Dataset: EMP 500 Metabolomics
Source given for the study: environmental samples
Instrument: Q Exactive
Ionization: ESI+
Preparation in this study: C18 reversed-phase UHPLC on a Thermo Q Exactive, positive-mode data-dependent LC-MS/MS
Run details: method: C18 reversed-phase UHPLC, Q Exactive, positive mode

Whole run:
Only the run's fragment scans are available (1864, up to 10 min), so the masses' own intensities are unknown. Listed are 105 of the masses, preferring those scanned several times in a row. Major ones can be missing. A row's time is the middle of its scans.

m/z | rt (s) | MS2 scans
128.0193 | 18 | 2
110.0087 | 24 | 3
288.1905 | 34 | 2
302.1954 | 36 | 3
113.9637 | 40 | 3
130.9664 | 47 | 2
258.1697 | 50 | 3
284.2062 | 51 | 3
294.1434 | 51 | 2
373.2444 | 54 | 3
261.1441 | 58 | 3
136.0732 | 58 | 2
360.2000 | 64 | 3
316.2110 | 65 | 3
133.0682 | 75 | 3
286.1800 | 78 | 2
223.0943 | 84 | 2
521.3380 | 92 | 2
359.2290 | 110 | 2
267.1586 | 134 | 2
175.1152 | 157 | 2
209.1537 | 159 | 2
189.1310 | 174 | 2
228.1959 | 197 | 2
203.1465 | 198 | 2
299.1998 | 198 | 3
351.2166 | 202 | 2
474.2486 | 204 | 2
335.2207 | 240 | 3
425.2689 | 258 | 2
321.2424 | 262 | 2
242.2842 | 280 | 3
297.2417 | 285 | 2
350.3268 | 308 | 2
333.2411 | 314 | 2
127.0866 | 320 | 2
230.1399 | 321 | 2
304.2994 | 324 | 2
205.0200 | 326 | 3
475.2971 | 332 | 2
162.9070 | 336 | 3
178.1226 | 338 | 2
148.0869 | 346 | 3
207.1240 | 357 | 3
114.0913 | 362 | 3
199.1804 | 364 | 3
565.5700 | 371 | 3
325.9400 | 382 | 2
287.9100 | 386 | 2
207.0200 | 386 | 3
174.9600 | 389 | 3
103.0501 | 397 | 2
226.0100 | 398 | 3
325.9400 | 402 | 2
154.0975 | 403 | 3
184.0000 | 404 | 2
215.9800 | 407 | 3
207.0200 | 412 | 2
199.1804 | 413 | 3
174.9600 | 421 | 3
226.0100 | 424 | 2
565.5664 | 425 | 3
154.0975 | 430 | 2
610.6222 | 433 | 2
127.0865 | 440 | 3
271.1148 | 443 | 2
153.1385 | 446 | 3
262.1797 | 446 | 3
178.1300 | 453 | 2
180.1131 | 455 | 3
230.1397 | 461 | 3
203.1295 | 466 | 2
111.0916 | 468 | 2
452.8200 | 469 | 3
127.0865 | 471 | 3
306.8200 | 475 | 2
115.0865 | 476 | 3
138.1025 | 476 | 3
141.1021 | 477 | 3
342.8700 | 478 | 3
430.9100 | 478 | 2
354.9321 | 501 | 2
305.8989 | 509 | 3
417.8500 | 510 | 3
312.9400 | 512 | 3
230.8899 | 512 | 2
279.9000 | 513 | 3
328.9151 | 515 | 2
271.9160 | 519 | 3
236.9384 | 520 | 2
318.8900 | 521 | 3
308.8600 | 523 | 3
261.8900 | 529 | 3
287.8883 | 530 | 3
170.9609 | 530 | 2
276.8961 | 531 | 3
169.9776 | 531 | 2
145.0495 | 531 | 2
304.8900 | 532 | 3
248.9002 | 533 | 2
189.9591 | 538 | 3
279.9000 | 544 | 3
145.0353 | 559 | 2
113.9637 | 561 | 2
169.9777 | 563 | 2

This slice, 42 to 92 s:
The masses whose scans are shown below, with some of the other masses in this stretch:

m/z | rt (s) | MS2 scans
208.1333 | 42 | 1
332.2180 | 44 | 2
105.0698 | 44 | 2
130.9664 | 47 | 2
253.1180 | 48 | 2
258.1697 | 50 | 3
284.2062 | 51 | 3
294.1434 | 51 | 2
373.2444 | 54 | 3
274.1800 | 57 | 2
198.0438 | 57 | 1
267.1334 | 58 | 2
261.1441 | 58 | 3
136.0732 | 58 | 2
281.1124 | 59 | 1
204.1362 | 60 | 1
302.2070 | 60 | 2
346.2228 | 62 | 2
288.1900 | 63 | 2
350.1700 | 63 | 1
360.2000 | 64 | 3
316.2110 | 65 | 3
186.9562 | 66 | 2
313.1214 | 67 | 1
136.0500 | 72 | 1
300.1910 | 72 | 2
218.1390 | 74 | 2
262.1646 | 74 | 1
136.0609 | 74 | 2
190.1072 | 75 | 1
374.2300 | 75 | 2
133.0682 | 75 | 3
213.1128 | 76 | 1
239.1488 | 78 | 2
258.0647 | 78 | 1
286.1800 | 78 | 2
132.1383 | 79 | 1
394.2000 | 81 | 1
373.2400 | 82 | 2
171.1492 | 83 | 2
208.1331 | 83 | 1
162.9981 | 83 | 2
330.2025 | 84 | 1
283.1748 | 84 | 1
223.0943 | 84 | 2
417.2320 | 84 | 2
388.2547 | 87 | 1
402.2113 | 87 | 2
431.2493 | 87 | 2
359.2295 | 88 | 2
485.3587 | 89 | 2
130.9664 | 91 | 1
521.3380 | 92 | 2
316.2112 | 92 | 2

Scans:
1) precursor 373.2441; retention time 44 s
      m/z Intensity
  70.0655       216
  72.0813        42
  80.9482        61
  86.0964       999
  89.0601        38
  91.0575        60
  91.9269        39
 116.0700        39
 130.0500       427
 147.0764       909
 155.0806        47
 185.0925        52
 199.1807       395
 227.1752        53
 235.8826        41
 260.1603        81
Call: [M+H]+ of C17H32N4O5; a weak lead is Ile-Ile-Gln, CCC(C)C(N)C(=O)NC(C(=O)NC(CCC(N)=O)C(=O)O)C(C)CC or something close to it. (p = 0.52).
Structure candidates for C17H32N4O5 [M+H]+, most likely first:
- Ile-Ile-Gln, CCC(C)C(N)C(=O)NC(C(=O)NC(CCC(N)=O)C(=O)O)C(C)CC: 0.12
- Ile-Leu-Gln, CCC(C)C(N)C(=O)NC(CC(C)C)C(=O)NC(CCC(N)=O)C(=O)O: 0.04
- Leu-Leu-Gln, CC(C)CC(N)C(=O)NC(CC(C)C)C(=O)NC(CCC(N)=O)C(=O)O: 0.03
- something else: 0.81
Annotated peaks:
- 70.0655: C4H8N+
- 72.0813: C4H10N+
- 86.0964: C5H12N+
- 130.0500: C5H8NO3+
- 147.0764: C5H11N2O3+
- 185.0925: C8H13N2O3+
- 199.1807: C11H23N2O+
- 227.1752: C12H23N2O2+
- 260.1603: C11H22N3O4+

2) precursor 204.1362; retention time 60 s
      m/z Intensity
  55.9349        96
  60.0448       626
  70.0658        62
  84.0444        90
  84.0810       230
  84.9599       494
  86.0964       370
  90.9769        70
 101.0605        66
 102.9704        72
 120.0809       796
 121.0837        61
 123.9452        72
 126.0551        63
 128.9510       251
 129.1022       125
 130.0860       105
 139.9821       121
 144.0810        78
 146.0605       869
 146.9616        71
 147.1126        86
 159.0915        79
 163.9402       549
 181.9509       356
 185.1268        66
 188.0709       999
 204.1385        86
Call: Low-mass fragments fit 159.0915 C10H11N2+, 144.0810 C10H10N+, 101.0605 C5H9O2+, 86.0964 C5H12N+, 84.0810 C5H10N+, 84.0444 C4H6NO+, 70.0658 C4H8N+, 60.0448 C2H6NO+. Possible markers: 86.0964 (leucine or isoleucine immonium), 84.0810 (lysine or pipecolate immonium).

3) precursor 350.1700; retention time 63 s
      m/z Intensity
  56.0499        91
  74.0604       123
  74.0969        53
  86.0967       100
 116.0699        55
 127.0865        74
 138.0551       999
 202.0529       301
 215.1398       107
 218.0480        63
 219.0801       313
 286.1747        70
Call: Low-mass fragments fit 116.0699 C5H10NO2+, 86.0967 C5H12N+, 74.0969 C4H12N+, 74.0604 C3H8NO+, 56.0499 C3H6N+. Candidate ion formulas, none certain: C17H24N3O5+, score 0.40.

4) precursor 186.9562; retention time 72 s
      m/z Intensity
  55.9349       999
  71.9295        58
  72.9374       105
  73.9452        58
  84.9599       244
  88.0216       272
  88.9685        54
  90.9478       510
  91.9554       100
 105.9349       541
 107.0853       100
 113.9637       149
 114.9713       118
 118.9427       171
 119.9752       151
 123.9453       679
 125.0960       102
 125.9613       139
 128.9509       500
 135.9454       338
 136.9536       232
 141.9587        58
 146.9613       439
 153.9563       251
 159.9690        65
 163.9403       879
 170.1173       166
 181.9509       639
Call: Likely inorganic or metal-containing ion. (p = 0.80)

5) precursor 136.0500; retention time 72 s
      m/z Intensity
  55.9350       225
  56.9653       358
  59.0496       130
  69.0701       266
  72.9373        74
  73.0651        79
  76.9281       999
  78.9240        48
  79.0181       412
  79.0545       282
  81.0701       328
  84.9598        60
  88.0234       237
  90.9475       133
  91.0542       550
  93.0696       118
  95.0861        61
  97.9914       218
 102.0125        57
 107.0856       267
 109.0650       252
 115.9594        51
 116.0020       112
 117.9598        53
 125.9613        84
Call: Low-mass fragments fit 91.0542 C7H7+, 81.0701 C6H9+, 79.0181 C5H3O+, 73.0651 C4H9O+, 69.0701 C5H9+, 59.0496 C3H7O+. Possible markers: 91.0542 (benzyl or tropylium).

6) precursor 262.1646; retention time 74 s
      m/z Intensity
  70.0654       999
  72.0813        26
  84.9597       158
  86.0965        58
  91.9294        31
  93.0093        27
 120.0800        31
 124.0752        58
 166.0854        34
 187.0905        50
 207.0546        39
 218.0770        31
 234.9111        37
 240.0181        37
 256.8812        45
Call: Ion formula probably C12H24NO5+. (p = 0.68). Likely class: Carboxylic acids and derivatives.
Annotated peaks:
- 70.0654: C4H8N+
- 86.0965: C5H12N+
- 124.0752: C7H10NO+

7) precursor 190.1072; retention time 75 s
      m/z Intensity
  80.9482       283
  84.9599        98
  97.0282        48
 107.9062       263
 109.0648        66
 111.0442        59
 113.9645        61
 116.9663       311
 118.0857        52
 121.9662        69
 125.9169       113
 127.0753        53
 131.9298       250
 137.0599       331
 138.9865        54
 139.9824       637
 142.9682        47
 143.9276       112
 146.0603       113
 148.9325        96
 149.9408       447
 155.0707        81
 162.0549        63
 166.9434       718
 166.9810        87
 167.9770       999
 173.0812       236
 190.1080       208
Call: Ion formula probably C8H16NO4+. Some main peaks are unassigned, so the spectrum may be mixed.

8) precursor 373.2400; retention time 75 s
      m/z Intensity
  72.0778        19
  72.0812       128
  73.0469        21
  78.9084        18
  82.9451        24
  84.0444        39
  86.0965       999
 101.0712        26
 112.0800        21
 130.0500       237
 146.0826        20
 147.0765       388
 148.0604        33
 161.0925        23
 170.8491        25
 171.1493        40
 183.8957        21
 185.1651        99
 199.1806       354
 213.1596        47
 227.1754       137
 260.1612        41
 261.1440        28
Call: Low-mass fragments fit 147.0765 C5H11N2O3+, 130.0500 C5H8NO3+, 86.0965 C5H12N+, 72.0812 C4H10N+. Possible markers: 86.0965 (leucine or isoleucine immonium).

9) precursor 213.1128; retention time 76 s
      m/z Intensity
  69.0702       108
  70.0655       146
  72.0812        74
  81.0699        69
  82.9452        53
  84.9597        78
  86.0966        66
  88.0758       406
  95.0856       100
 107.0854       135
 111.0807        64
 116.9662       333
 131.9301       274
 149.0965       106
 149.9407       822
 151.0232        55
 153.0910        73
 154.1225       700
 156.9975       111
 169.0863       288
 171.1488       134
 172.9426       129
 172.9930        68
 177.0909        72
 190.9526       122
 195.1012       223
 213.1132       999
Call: Mass differences fit CH2O2 + H2O to 149.0965. Low-mass fragments fit 149.0965 C10H13O+, 111.0807 C7H11O+, 107.0854 C8H11+, 95.0856 C7H11+, 88.0758 C4H10NO+, 81.0699 C6H9+, 72.0812 C4H10N+, 70.0655 C4H8N+, 69.0702 C5H9+. Possible markers: 70.0655 (proline immonium).

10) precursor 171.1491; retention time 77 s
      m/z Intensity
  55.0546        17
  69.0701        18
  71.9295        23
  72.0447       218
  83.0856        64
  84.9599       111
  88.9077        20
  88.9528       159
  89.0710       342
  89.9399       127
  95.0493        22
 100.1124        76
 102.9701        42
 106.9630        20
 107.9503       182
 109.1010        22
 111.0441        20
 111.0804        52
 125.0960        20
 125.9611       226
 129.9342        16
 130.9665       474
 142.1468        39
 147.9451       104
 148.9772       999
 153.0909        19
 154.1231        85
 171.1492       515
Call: Ion formula probably C9H19N2O+. Some main peaks are unassigned, so the spectrum may be mixed.

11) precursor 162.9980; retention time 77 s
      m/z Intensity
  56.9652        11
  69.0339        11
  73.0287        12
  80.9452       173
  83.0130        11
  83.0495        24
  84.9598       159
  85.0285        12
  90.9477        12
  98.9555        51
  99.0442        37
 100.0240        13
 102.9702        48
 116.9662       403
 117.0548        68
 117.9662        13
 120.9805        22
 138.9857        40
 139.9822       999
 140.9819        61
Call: Likely inorganic or metal-containing ion. This scan alone may not settle the call. (p = 0.78)

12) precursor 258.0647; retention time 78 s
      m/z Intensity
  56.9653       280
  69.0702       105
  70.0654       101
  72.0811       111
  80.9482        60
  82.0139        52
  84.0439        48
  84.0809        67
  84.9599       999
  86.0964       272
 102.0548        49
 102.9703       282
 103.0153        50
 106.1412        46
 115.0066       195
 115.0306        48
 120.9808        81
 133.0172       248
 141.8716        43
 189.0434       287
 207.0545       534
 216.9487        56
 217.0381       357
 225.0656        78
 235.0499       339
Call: Probably not a sample metabolite as such: calcium adduct ion, CaC9H16NO5+. (p = 0.69)

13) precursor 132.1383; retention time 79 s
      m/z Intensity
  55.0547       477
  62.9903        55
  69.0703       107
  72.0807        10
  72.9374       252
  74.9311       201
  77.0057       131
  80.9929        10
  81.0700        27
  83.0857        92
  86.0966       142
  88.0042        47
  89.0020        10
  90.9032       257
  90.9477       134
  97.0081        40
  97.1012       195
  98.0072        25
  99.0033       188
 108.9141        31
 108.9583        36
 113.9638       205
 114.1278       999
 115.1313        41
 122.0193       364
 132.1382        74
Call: Ion C7H18NO+, likely [M+H]+ of C7H17NO; structure open. (p = 0.82).
Annotated peaks:
- 55.0547: C4H7+
- 69.0703: C5H9+
- 83.0857: C6H11+
- 86.0966: C5H12N+ (loss of C2H6O)
- 97.1012: C7H13+ (loss of H2O + NH3)
- 114.1278: C7H16N+ (loss of H2O)
- 132.1382: precursor

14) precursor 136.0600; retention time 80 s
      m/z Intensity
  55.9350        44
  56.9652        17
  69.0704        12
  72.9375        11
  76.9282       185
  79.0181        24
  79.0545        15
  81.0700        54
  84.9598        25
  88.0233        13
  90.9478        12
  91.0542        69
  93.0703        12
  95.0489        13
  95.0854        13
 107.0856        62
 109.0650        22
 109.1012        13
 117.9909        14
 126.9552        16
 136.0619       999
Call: Ion formula C4H10NO4+; adduct and structure open. May be an in-source fragment.

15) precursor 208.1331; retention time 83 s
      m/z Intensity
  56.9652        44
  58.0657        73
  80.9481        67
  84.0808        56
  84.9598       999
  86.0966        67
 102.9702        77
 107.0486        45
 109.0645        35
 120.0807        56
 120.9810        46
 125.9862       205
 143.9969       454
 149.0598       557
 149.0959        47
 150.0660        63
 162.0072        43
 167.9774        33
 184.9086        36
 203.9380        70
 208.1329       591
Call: Ion formula probably C12H18NO2+. Some main peaks are unassigned, so the spectrum may be mixed.

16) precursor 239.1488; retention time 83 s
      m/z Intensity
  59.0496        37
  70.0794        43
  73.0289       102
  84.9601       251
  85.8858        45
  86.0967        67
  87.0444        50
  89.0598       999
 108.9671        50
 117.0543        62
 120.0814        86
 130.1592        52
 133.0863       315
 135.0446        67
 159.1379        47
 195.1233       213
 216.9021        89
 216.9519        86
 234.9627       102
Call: [M+H]+ of C10H22O6; probably pentaethylene glycol, OCCOCCOCCOCCOCCO or a near isomer. (p = 0.88). Likely class: Organooxygen compounds.
Structure candidates for C10H22O6 [M+H]+, most likely first:
- pentaethylene glycol, OCCOCCOCCOCCOCCO: 0.44
- something else: 0.56
Annotated peaks:
- 73.0289: C3H5O2+
- 87.0444: C4H7O2+
- 89.0598: C4H9O2+
- 117.0543: C5H9O3+
- 133.0863: C6H13O3+
- 159.1379: C9H19O2+ (loss of CH4O4)
- 195.1233: C8H19O5+ (loss of C2H4O)

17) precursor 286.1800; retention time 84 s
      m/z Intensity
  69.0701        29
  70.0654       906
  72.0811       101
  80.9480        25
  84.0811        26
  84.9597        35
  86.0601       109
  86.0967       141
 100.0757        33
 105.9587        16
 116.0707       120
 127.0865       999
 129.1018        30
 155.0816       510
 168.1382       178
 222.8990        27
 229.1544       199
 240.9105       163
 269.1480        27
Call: Low-mass fragments fit 116.0707 C5H10NO2+, 86.0967 C5H12N+, 86.0601 C4H8NO+, 72.0811 C4H10N+, 70.0654 C4H8N+. Possible markers: 70.0654 (proline immonium).

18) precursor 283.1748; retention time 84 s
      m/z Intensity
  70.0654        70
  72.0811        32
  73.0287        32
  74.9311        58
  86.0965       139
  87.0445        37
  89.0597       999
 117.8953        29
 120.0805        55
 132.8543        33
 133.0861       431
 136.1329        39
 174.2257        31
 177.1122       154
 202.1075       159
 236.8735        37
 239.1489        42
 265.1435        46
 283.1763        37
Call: Low-mass fragments fit 133.0861 C6H13O3+, 120.0805 C8H10N+, 89.0597 C4H9O2+, 86.0965 C5H12N+, 70.0654 C4H8N+. Possible markers: 133.0861 (polyethylene glycol unit), 89.0597 (polyethylene glycol unit).

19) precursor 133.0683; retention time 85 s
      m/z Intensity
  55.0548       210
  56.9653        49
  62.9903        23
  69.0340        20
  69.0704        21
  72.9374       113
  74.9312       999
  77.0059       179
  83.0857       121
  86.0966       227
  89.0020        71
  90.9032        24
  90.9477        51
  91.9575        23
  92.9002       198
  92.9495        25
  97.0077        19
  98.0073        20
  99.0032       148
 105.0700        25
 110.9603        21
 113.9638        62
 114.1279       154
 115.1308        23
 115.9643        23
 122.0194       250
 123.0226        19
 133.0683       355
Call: Mass differences fit C4H8 to 77.0059. Low-mass fragments fit 83.0857 C6H11+, 55.0548 C4H7+.

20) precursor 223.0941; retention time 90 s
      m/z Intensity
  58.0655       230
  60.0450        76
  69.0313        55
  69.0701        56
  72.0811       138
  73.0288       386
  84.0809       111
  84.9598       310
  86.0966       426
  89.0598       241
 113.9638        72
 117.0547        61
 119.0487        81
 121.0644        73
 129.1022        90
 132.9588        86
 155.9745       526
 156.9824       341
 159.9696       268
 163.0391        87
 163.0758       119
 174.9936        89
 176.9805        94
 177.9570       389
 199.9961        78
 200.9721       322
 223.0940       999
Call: Low-mass fragments fit 117.0547 C5H9O3+, 89.0598 C4H9O2+, 86.0966 C5H12N+, 84.0809 C5H10N+, 73.0288 C3H5O2+, 72.0811 C4H10N+, 69.0701 C5H9+, 60.0450 C2H6NO+, 58.0655 C3H8N+. Possible markers: 89.0598 (polyethylene glycol unit), 86.0966 (leucine or isoleucine immonium), 84.0809 (lysine or pipecolate immonium).

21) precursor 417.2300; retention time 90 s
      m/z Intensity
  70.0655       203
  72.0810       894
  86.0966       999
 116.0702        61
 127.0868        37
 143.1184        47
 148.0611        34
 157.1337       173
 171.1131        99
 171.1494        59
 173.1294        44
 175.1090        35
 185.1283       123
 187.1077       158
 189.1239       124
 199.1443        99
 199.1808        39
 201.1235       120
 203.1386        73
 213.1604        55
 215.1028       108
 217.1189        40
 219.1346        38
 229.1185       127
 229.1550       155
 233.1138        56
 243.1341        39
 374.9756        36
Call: Low-mass fragments fit 171.1131 C8H15N2O2+, 116.0702 C5H10NO2+, 86.0966 C5H12N+, 72.0810 C4H10N+, 70.0655 C4H8N+. Possible markers: 86.0966 (leucine or isoleucine immonium), 70.0655 (proline immonium).

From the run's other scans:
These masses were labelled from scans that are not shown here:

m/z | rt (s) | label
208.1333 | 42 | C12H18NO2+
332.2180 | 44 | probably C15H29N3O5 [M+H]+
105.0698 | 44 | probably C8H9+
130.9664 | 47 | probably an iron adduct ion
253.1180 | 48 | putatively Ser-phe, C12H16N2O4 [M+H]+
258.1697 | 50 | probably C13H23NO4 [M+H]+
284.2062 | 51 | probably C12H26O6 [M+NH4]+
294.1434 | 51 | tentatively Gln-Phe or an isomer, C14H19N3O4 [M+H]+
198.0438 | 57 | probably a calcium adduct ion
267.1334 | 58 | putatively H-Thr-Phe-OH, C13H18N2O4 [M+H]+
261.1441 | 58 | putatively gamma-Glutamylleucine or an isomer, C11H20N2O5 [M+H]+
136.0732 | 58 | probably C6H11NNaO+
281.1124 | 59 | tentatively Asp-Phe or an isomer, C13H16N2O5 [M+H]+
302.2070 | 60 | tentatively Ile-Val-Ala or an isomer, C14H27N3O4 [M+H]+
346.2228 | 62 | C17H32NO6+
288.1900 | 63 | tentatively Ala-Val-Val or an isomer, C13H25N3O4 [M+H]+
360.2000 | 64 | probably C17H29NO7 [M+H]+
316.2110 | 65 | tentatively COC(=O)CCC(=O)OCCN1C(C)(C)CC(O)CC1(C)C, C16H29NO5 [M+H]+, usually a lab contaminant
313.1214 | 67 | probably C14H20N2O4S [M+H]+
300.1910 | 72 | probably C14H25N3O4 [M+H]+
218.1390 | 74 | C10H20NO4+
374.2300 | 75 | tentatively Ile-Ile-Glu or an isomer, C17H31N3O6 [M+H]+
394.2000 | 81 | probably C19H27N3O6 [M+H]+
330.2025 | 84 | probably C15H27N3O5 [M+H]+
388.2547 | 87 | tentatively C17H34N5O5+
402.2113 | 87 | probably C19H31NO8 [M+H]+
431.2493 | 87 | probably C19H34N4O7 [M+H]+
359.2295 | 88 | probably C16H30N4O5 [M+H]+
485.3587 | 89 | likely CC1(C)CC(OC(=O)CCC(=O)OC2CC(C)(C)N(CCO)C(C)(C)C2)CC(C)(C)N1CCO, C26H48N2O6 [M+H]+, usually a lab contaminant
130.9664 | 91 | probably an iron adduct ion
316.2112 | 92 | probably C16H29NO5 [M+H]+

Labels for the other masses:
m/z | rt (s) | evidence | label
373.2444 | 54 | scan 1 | tentatively Ile-Ile-Gln or an isomer, C17H32N4O5 [M+H]+
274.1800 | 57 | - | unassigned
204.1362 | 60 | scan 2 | unassigned
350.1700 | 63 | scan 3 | unassigned
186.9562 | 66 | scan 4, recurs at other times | probably an inorganic or metal-containing ion (perhaps background, or a peak's tail)
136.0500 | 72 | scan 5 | unassigned
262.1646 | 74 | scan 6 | tentatively C12H24NO5+
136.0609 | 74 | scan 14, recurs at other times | probably C4H10NO4+ (perhaps background, or a peak's tail)
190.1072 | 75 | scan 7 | tentatively C8H16NO4+ (the spectrum may be mixed)
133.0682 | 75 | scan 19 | unassigned
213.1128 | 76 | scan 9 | unassigned
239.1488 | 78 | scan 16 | likely pentaethylene glycol or an isomer, C10H22O6 [M+H]+, usually a lab contaminant
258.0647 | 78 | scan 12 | probably a calcium adduct ion
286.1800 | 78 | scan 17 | unassigned
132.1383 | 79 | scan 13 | probably C7H17NO [M+H]+
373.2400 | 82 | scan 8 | unassigned
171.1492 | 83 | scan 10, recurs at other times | tentatively C9H19N2O+ (the spectrum may be mixed) (perhaps background, or a peak's tail)
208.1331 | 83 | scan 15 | tentatively C12H18NO2+ (the spectrum may be mixed)
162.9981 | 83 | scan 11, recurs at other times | probably an inorganic or metal-containing ion (perhaps background, or a peak's tail)
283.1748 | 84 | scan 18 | unassigned
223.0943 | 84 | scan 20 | unassigned
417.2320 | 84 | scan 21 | unassigned
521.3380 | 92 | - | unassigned